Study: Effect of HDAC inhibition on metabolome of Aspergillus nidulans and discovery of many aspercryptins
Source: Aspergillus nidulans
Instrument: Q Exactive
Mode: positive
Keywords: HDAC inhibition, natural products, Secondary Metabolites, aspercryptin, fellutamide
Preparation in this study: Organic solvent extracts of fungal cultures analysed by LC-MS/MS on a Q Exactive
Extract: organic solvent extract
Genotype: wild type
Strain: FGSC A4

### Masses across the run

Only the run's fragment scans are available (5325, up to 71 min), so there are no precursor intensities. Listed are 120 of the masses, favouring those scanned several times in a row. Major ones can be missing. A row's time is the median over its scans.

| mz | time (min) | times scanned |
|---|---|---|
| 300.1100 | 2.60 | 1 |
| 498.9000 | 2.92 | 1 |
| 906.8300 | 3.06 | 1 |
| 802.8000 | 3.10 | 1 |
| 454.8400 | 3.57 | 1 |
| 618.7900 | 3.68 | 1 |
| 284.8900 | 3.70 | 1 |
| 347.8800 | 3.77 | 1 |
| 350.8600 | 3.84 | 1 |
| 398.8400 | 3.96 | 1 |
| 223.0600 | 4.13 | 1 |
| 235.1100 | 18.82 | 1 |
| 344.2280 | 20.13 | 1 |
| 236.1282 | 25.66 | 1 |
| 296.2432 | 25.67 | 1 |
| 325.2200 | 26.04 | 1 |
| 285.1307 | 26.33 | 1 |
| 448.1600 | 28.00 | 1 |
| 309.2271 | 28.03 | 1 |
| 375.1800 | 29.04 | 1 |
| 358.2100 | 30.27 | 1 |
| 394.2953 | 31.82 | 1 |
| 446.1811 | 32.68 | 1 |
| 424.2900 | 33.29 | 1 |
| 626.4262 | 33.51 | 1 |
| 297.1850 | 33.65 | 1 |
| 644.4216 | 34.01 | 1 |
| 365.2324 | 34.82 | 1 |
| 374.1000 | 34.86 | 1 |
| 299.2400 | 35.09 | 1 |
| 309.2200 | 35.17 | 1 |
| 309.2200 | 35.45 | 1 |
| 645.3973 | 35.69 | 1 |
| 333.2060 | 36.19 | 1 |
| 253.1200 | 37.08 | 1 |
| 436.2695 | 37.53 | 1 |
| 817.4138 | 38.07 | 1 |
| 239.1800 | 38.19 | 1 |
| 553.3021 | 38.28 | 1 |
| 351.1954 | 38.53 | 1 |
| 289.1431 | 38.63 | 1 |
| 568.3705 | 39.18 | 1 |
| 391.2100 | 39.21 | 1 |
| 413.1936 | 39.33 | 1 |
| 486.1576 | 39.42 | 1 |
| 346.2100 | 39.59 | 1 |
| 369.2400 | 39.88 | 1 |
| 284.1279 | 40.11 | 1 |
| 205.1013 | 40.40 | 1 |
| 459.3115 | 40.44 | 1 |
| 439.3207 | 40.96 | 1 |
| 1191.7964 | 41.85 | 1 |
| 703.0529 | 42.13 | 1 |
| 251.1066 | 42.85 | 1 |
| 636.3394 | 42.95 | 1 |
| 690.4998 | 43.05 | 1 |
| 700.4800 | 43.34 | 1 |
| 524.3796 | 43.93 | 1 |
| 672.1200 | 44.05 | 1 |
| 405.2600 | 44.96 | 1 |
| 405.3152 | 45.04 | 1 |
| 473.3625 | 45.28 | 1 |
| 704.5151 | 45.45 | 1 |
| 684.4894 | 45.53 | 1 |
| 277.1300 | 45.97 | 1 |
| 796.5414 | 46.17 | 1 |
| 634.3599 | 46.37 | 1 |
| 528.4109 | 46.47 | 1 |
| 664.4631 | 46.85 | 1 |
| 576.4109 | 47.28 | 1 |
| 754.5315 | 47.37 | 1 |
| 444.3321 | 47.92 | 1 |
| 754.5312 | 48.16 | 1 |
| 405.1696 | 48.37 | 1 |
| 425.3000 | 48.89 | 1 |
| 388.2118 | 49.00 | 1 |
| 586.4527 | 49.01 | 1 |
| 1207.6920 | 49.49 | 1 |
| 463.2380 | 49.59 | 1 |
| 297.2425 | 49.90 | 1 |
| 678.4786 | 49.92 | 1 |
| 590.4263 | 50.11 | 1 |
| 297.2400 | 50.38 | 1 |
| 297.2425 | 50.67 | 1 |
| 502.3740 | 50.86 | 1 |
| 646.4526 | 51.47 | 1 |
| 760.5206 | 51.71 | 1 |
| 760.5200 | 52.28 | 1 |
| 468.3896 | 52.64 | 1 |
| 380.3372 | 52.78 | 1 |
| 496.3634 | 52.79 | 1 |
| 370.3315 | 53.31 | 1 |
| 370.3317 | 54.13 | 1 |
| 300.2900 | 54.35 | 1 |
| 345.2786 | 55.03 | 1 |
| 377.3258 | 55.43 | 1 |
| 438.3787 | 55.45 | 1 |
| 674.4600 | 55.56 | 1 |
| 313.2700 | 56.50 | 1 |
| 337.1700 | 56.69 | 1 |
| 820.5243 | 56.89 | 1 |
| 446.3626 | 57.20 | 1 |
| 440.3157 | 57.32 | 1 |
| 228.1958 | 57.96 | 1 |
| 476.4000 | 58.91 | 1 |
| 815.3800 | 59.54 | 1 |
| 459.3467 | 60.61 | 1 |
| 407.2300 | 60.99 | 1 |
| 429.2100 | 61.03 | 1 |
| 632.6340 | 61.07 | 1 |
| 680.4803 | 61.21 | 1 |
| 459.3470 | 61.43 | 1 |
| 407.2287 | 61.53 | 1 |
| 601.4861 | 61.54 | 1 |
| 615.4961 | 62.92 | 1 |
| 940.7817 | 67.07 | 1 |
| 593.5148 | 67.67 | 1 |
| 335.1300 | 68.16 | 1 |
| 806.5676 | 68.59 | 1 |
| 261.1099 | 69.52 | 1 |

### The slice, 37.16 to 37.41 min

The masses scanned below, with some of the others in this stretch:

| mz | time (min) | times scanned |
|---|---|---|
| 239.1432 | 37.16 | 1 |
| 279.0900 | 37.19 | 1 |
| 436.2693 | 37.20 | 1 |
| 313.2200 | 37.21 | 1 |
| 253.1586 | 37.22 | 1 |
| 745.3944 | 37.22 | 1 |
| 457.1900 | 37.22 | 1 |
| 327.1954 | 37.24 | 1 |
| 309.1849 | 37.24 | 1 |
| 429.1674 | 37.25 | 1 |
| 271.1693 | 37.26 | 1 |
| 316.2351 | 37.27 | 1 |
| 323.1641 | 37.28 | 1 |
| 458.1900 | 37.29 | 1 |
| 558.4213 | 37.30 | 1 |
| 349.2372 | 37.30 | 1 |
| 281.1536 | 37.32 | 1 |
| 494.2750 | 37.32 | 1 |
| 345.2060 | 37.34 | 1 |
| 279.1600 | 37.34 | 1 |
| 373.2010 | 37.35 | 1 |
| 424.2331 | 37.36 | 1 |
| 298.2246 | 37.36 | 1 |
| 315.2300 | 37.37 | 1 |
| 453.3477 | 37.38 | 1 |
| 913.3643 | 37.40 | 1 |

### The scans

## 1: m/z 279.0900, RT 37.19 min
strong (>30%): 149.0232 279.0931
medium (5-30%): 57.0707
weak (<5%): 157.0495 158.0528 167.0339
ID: Fragments with one fitting formula: 57.0707 C4H9+. Candidate ion formulas, none certain: C11H19O6S+, score 0.28.

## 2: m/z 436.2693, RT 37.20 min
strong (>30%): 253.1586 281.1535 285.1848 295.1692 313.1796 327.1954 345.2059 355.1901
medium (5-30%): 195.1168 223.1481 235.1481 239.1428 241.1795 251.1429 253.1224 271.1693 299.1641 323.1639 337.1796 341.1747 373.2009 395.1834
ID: Ion C24H38NO6+, likely [M+NH4]+ of C24H34O6; structure open. Some main peaks are unassigned, so the spectrum may be mixed.

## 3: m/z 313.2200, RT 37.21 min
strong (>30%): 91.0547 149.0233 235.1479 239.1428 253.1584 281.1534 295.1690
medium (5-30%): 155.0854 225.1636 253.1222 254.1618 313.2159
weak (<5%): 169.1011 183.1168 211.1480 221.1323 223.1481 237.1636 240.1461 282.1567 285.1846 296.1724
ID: Fragments with one fitting formula: 91.0547 C7H7+.

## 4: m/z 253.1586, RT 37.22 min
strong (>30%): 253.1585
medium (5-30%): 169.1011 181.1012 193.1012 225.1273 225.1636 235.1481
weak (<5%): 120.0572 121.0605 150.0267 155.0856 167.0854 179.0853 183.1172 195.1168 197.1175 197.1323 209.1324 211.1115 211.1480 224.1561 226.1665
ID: Ion formula C18H21O+; adduct and structure open. (p = 1.00).
Peak formulas, by exact mass: 253.1585: precursor; 235.1481: C18H19+ loss of H2O; 225.1636: C17H21+ loss of CO; 225.1273: C16H17O+ loss of C2H4; 224.1561: C17H20+•; 211.1480: C16H19+ loss of C2H2O; 211.1115: C15H15O+ loss of C3H6; 209.1324: C16H17+ loss of C2H4O; 197.1323: C15H17+ loss of C3H4O; 195.1168: C15H15+ loss of C3H6O; 193.1012: C15H13+ loss of C3H8O; 183.1172: C14H15+ loss of C4H6O; 181.1012: C14H13+ loss of C4H8O; 179.0853: C14H11+ loss of C4H10O; 169.1011: C13H13+ loss of C5H8O; 167.0854: C13H11+ loss of C5H10O; 155.0856: C12H11+ loss of C6H10O

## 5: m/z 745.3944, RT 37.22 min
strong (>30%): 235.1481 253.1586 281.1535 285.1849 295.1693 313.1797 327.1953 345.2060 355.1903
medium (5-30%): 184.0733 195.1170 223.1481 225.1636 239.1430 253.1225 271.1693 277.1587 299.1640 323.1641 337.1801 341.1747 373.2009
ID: Ion formula probably C44H57O10+. (p = 0.65).
Peak formulas, by exact mass: 373.2009: C22H29O5+; 355.1903: C22H27O4+; 345.2060: C21H29O4+; 341.1747: C21H25O4+; 337.1801: C22H25O3+; 327.1953: C21H27O3+; 323.1641: C21H23O3+; 313.1797: C20H25O3+; 299.1640: C19H23O3+; 295.1693: C20H23O2+; 285.1849: C19H25O2+; 281.1535: C19H21O2+; 277.1587: C20H21O+; 271.1693: C18H23O2+; 253.1586: C18H21O+; 253.1225: C17H17O2+; 239.1430: C17H19O+; 235.1481: C18H19+; 225.1636: C17H21+; 223.1481: C17H19+; 195.1170: C15H15+

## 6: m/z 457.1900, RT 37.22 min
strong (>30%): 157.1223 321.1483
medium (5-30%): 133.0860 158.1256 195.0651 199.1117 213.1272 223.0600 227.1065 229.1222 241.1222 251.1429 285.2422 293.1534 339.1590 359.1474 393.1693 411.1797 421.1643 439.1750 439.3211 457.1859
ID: Probably not a sample metabolite as such: calcium adduct ion, CaC16H37N2O8S+. (p = 0.54)

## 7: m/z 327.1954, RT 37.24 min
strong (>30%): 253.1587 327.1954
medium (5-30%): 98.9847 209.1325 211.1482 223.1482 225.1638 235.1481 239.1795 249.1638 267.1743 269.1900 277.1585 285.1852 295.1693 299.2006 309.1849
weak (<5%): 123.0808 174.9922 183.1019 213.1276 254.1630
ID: Ion formula C21H27O3+; adduct and structure open. (p = 1.00).
Peak formulas, by exact mass: 327.1954: precursor; 309.1849: C21H25O2+ loss of H2O; 299.2006: C20H27O2+ loss of CO; 295.1693: C20H23O2+ loss of CH4O; 285.1852: C19H25O2+ loss of C2H2O; 277.1585: C20H21O+; 269.1900: C19H25O+ loss of C2H2O2; 267.1743: C19H23O+ loss of C2H4O2; 253.1587: C18H21O+ loss of C3H6O2; 249.1638: C19H21+ loss of C2H6O3; 239.1795: C18H23+ loss of C3H4O3; 235.1481: C18H19+ loss of C3H8O3; 225.1638: C17H21+; 223.1482: C17H19+; 213.1276: C15H17O+; 211.1482: C16H19+; 209.1325: C16H17+; 183.1019: C10H15O3+; 123.0808: C8H11O+

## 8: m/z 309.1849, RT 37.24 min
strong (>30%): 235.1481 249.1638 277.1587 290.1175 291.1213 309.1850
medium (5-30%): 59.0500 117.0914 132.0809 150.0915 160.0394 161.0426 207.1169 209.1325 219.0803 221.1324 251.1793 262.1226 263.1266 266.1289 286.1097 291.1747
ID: Ion formula C21H25O2+; adduct and structure open. (p = 0.99).
Peak formulas, by exact mass: 309.1850: precursor; 291.1747: C21H23O+ loss of H2O; 277.1587: C20H21O+ loss of CH4O; 251.1793: C19H23+ loss of C2H2O2; 249.1638: C19H21+ loss of C2H4O2; 235.1481: C18H19+ loss of C3H6O2; 221.1324: C17H17+ loss of C4H8O2; 209.1325: C16H17+; 207.1169: C16H15+; 117.0914: C6H13O2+; 59.0500: C3H7O+

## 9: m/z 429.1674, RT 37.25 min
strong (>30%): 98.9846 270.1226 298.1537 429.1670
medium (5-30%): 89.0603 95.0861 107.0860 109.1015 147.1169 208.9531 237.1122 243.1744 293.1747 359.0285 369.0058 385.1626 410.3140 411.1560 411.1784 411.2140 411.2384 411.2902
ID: Ion C22H30KO6+, likely [M+K]+ of C22H30O6; structure open. This ion alone may not settle the call. (p = 0.86).
Peak formulas, by exact mass: 429.1670: precursor; 293.1747: C17H25O4+; 243.1744: C17H23O+; 237.1122: C13H17O4+; 147.1169: C11H15+; 109.1015: C8H13+; 107.0860: C8H11+; 98.9846: C2H4KO2+; 95.0861: C7H11+

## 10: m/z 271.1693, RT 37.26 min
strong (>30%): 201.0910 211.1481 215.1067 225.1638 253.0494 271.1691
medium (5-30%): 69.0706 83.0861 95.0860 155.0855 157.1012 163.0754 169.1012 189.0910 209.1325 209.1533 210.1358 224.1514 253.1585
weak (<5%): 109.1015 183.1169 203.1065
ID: Ion formula C18H23O2+; adduct and structure open. (p = 1.00).
Peak formulas, by exact mass: 271.1691: precursor; 253.1585: C18H21O+ loss of H2O; 225.1638: C17H21+ loss of CH2O2; 215.1067: C14H15O2+ loss of C4H8; 211.1481: C16H19+ loss of C2H4O2; 209.1325: C16H17+ loss of C2H6O2; 203.1065: C13H15O2+ loss of C5H8; 201.0910: C13H13O2+ loss of C5H10; 189.0910: C12H13O2+ loss of C6H10; 183.1169: C14H15+ loss of C4H8O2; 169.1012: C13H13+; 163.0754: C10H11O2+; 157.1012: C12H13+; 155.0855: C12H11+; 109.1015: C8H13+; 95.0860: C7H11+; 83.0861: C6H11+; 69.0706: C5H9+

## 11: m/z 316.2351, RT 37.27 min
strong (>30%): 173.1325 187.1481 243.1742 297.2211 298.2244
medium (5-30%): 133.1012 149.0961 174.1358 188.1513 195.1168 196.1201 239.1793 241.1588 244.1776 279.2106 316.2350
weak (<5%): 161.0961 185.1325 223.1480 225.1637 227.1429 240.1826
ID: Fragments with one fitting formula: 133.1012 C10H13+.

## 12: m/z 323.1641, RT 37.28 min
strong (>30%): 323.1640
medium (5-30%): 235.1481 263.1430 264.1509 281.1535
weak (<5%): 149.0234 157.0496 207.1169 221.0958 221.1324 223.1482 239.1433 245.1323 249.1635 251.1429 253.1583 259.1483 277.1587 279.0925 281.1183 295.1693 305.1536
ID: Ion formula C21H23O3+; adduct and structure open. (p = 0.96).
Peak formulas, by exact mass: 323.1640: precursor; 305.1536: C21H21O2+ loss of H2O; 295.1693: C20H23O2+ loss of CO; 281.1535: C19H21O2+ loss of C2H2O; 281.1183: C18H17O3+ loss of C3H6; 277.1587: C20H21O+ loss of CH2O2; 264.1509: C19H20O+•; 263.1430: C19H19O+ loss of C2H4O2; 259.1483: C20H19+ loss of CH2O2 + H2O; 251.1429: C18H19O+ loss of C3H4O2; 245.1323: C19H17+ loss of C2H6O3; 239.1433: C17H19O+ loss of C4H4O2; 235.1481: C18H19+ loss of C3H4O3; 223.1482: C17H19+; 221.1324: C17H17+; 221.0958: C16H13O+; 207.1169: C16H15+; 149.0234: C8H5O3+

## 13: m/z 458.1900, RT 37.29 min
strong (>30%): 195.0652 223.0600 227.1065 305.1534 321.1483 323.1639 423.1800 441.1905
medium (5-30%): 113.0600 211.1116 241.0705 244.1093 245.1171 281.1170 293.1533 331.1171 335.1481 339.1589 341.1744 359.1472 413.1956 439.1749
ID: Probably not a sample metabolite as such: calcium adduct ion, CaC16H36NO11+. (p = 0.52)

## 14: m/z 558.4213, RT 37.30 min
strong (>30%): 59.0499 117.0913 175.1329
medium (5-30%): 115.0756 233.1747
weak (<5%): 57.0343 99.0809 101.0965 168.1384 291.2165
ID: PPG (9), CC(O)COC(C)COC(C)COC(C)COC(C)COC(C)COC(C)COC(C)COC(C)CO; C27H56O10, [M+NH4]+. No standard was run. (p = 0.96).
Peak formulas, by exact mass: 233.1747: C12H25O4+; 175.1329: C9H19O3+; 117.0913: C6H13O2+; 115.0756: C6H11O2+; 59.0499: C3H7O+
Candidates for C27H56O10 [M+NH4]+, with the chance of each: PPG (9), CC(O)COC(C)COC(C)COC(C)COC(C)COC(C)COC(C)COC(C)COC(C)CO: 96%; other: 4%

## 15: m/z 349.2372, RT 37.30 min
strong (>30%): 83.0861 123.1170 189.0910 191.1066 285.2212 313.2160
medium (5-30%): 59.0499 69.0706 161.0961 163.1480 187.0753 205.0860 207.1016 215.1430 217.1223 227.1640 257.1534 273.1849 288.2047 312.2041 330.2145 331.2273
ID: Ion C21H33O4+, likely [M+H]+ of C21H32O4; structure open. (p = 0.93).
Peak formulas, by exact mass: 331.2273: C21H31O3+ loss of H2O; 313.2160: C21H29O2+ loss of 2 H2O; 285.2212: C20H29O+ loss of CH2O2 + H2O; 273.1849: C18H25O2+ loss of C3H8O2; 227.1640: C13H23O3+; 217.1223: C14H17O2+; 215.1430: C15H19O+; 207.1016: C12H15O3+; 205.0860: C12H13O3+; 191.1066: C12H15O2+; 189.0910: C12H13O2+; 187.0753: C12H11O2+; 163.1480: C12H19+; 161.0961: C11H13O+; 123.1170: C9H15+; 83.0861: C6H11+; 69.0706: C5H9+; 59.0499: C3H7O+

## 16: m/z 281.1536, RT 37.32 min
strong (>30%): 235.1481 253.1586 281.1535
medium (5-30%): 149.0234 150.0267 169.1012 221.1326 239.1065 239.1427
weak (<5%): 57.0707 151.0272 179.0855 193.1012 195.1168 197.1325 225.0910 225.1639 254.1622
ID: Ion formula C19H21O2+; adduct and structure open. (p = 1.00).
Peak formulas, by exact mass: 281.1535: precursor; 253.1586: C18H21O+ loss of CO; 239.1427: C17H19O+ loss of C2H2O; 239.1065: C16H15O2+ loss of C3H6; 235.1481: C18H19+ loss of CH2O2; 221.1326: C17H17+ loss of C2H4O2; 169.1012: C13H13+; 57.0707: C4H9+

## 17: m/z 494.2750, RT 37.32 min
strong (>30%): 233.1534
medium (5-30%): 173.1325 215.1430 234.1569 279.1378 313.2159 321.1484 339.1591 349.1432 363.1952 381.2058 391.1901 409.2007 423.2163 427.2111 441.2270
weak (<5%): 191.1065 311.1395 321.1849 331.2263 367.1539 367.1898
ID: Ion C26H40NO8+, likely [M+NH4]+ of C26H36O8; structure open. (p = 0.99).
Peak formulas, by exact mass: 441.2270: C26H33O6+ loss of 2 H2O + NH3; 427.2111: C25H31O6+; 423.2163: C26H31O5+; 409.2007: C25H29O5+; 391.1901: C25H27O4+; 381.2058: C24H29O4+; 363.1952: C24H27O3+; 313.2159: C21H29O2+; 233.1534: C15H21O2+; 215.1430: C15H19O+; 191.1065: C12H15O2+; 173.1325: C13H17+

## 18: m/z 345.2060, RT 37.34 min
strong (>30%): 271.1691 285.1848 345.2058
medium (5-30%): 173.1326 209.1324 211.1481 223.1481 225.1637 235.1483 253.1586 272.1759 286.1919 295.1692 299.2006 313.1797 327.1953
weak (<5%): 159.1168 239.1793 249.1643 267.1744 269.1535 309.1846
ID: Ion formula C21H29O4+; adduct and structure open. (p = 0.99).
Peak formulas, by exact mass: 345.2058: precursor; 327.1953: C21H27O3+ loss of H2O; 313.1797: C20H25O3+ loss of CH4O; 309.1846: C21H25O2+ loss of 2 H2O; 299.2006: C20H27O2+ loss of CH2O2; 295.1692: C20H23O2+; 285.1848: C19H25O2+ loss of C2H4O2; 271.1691: C18H23O2+ loss of C3H6O2; 269.1535: C18H21O2+ loss of C3H8O2; 267.1744: C19H23O+ loss of C2H6O3; 253.1586: C18H21O+ loss of C3H8O3; 239.1793: C18H23+; 235.1483: C18H19+; 225.1637: C17H21+; 223.1481: C17H19+; 211.1481: C16H19+; 209.1324: C16H17+; 173.1326: C13H17+; 159.1168: C12H15+

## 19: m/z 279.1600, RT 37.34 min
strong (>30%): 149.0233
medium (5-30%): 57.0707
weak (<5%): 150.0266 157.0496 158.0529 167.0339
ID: Ion C16H23O4+, likely [M+H]+ of C16H22O4; structure open. (p = 1.00). Class: Benzene and substituted derivatives.
Peak formulas, by exact mass: 149.0233: C8H5O3+; 57.0707: C4H9+

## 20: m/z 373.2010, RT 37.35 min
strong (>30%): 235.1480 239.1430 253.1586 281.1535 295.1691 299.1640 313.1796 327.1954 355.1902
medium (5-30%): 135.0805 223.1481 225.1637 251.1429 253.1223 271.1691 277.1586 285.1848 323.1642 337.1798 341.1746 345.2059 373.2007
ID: Ion formula C22H29O5+; adduct and structure open. (p = 1.00).
Peak formulas, by exact mass: 373.2007: precursor; 355.1902: C22H27O4+ loss of H2O; 345.2059: C21H29O4+ loss of CO; 341.1746: C21H25O4+ loss of CH4O; 337.1798: C22H25O3+ loss of 2 H2O; 327.1954: C21H27O3+ loss of CH2O2; 323.1642: C21H23O3+; 313.1796: C20H25O3+ loss of C2H4O2; 299.1640: C19H23O3+ loss of C3H6O2; 295.1691: C20H23O2+ loss of C2H6O3; 285.1848: C19H25O2+ loss of C3H4O3; 281.1535: C19H21O2+ loss of C3H8O3; 277.1586: C20H21O+; 271.1691: C18H23O2+; 253.1586: C18H21O+; 253.1223: C17H17O2+; 251.1429: C18H19O+; 239.1430: C17H19O+; 235.1480: C18H19+; 225.1637: C17H21+; 223.1481: C17H19+; 135.0805: C9H11O+

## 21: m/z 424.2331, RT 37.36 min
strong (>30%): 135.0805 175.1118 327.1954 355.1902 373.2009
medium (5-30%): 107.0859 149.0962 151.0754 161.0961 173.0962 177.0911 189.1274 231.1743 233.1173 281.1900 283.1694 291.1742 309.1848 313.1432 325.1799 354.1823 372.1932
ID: Ion C22H34NO7+, likely [M+NH4]+ of C22H30O7; structure open. (p = 0.96).
Peak formulas, by exact mass: 372.1932: C22H28O5+•; 354.1823: C22H26O4+•; 327.1954: C21H27O3+; 325.1799: C21H25O3+; 313.1432: C19H21O4+; 309.1848: C21H25O2+; 291.1742: C21H23O+; 283.1694: C19H23O2+; 281.1900: C20H25O+; 233.1173: C14H17O3+; 231.1743: C16H23O+; 189.1274: C13H17O+; 177.0911: C11H13O2+; 175.1118: C12H15O+; 173.0962: C12H13O+; 161.0961: C11H13O+; 151.0754: C9H11O2+; 149.0962: C10H13O+; 135.0805: C9H11O+; 107.0859: C8H11+

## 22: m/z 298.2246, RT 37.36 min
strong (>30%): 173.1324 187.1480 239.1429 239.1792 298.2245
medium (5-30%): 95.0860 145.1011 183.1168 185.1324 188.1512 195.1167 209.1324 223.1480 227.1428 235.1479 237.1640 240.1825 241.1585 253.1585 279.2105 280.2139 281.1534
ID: Ion formula probably C21H29O+. The selected precursor is its M+1 isotope peak. (p = 0.85)

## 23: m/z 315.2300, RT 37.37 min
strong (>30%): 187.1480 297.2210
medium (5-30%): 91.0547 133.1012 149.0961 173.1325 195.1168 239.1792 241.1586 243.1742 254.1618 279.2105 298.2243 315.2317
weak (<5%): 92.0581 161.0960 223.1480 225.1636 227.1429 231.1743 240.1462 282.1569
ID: Ion formula probably C21H31O2+. (p = 0.80).
Peak formulas, by exact mass: 315.2317: precursor; 297.2210: C21H29O+ loss of H2O; 279.2105: C21H27+ loss of 2 H2O; 243.1742: C17H23O+ loss of C4H8O; 241.1586: C17H21O+ loss of C4H10O; 239.1792: C18H23+ loss of C3H8O2; 231.1743: C16H23O+ loss of C5H8O; 227.1429: C16H19O+ loss of C5H12O; 187.1480: C14H19+; 173.1325: C13H17+; 149.0961: C10H13O+; 133.1012: C10H13+; 91.0547: C7H7+

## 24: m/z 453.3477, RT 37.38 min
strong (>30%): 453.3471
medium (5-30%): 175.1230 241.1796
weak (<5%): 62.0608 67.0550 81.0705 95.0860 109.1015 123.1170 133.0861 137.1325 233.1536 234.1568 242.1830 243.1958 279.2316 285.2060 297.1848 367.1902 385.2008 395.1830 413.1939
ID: Fragments with one fitting formula: 137.1325 C10H17+, 123.1170 C9H15+, 109.1015 C8H13+, 95.0860 C7H11+, 81.0705 C6H9+, 62.0608 C2H8NO+.

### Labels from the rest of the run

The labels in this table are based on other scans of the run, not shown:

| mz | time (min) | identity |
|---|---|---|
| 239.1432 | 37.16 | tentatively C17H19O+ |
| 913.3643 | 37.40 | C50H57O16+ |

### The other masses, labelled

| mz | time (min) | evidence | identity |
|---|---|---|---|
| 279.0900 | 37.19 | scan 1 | not assigned |
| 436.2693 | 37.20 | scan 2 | probably C24H34O6 [M+NH4]+ (the spectrum may be mixed) |
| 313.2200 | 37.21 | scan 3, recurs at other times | not assigned (perhaps background, or a peak's tail) |
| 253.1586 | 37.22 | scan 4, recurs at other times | C18H21O+ (perhaps background, or a peak's tail) |
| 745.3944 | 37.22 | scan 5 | tentatively C44H57O10+ |
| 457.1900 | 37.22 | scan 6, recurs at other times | probably a calcium adduct ion (perhaps background, or a peak's tail) |
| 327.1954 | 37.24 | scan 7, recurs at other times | C21H27O3+ (perhaps background, or a peak's tail) |
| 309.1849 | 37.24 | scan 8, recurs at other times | C21H25O2+ (perhaps background, or a peak's tail) |
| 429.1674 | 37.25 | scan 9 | probably C22H30O6 [M+K]+ |
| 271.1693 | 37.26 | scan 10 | C18H23O2+ |
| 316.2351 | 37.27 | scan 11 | not assigned |
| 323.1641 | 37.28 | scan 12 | C21H23O3+ |
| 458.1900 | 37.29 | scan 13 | probably a calcium adduct ion |
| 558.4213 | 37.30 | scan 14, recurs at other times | PPG (9), C27H56O10 [M+NH4]+, usually a lab contaminant (perhaps background, or a peak's tail) |
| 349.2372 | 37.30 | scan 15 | probably C21H32O4 [M+H]+ |
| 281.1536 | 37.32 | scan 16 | C19H21O2+ |
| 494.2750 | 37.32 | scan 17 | probably C26H36O8 [M+NH4]+ |
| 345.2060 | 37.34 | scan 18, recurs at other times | C21H29O4+ (perhaps background, or a peak's tail) |
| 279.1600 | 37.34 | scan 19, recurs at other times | probably C16H22O4 [M+H]+ (perhaps background, or a peak's tail) |
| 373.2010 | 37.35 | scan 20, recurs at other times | C22H29O5+ (perhaps background, or a peak's tail) |
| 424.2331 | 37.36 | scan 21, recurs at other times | probably C22H30O7 [M+NH4]+ (perhaps background, or a peak's tail) |
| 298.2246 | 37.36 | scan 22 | perhaps an isotope peak of C21H29O+ |
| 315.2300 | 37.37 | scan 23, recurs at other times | tentatively C21H31O2+ (perhaps background, or a peak's tail) |
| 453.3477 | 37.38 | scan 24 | not assigned |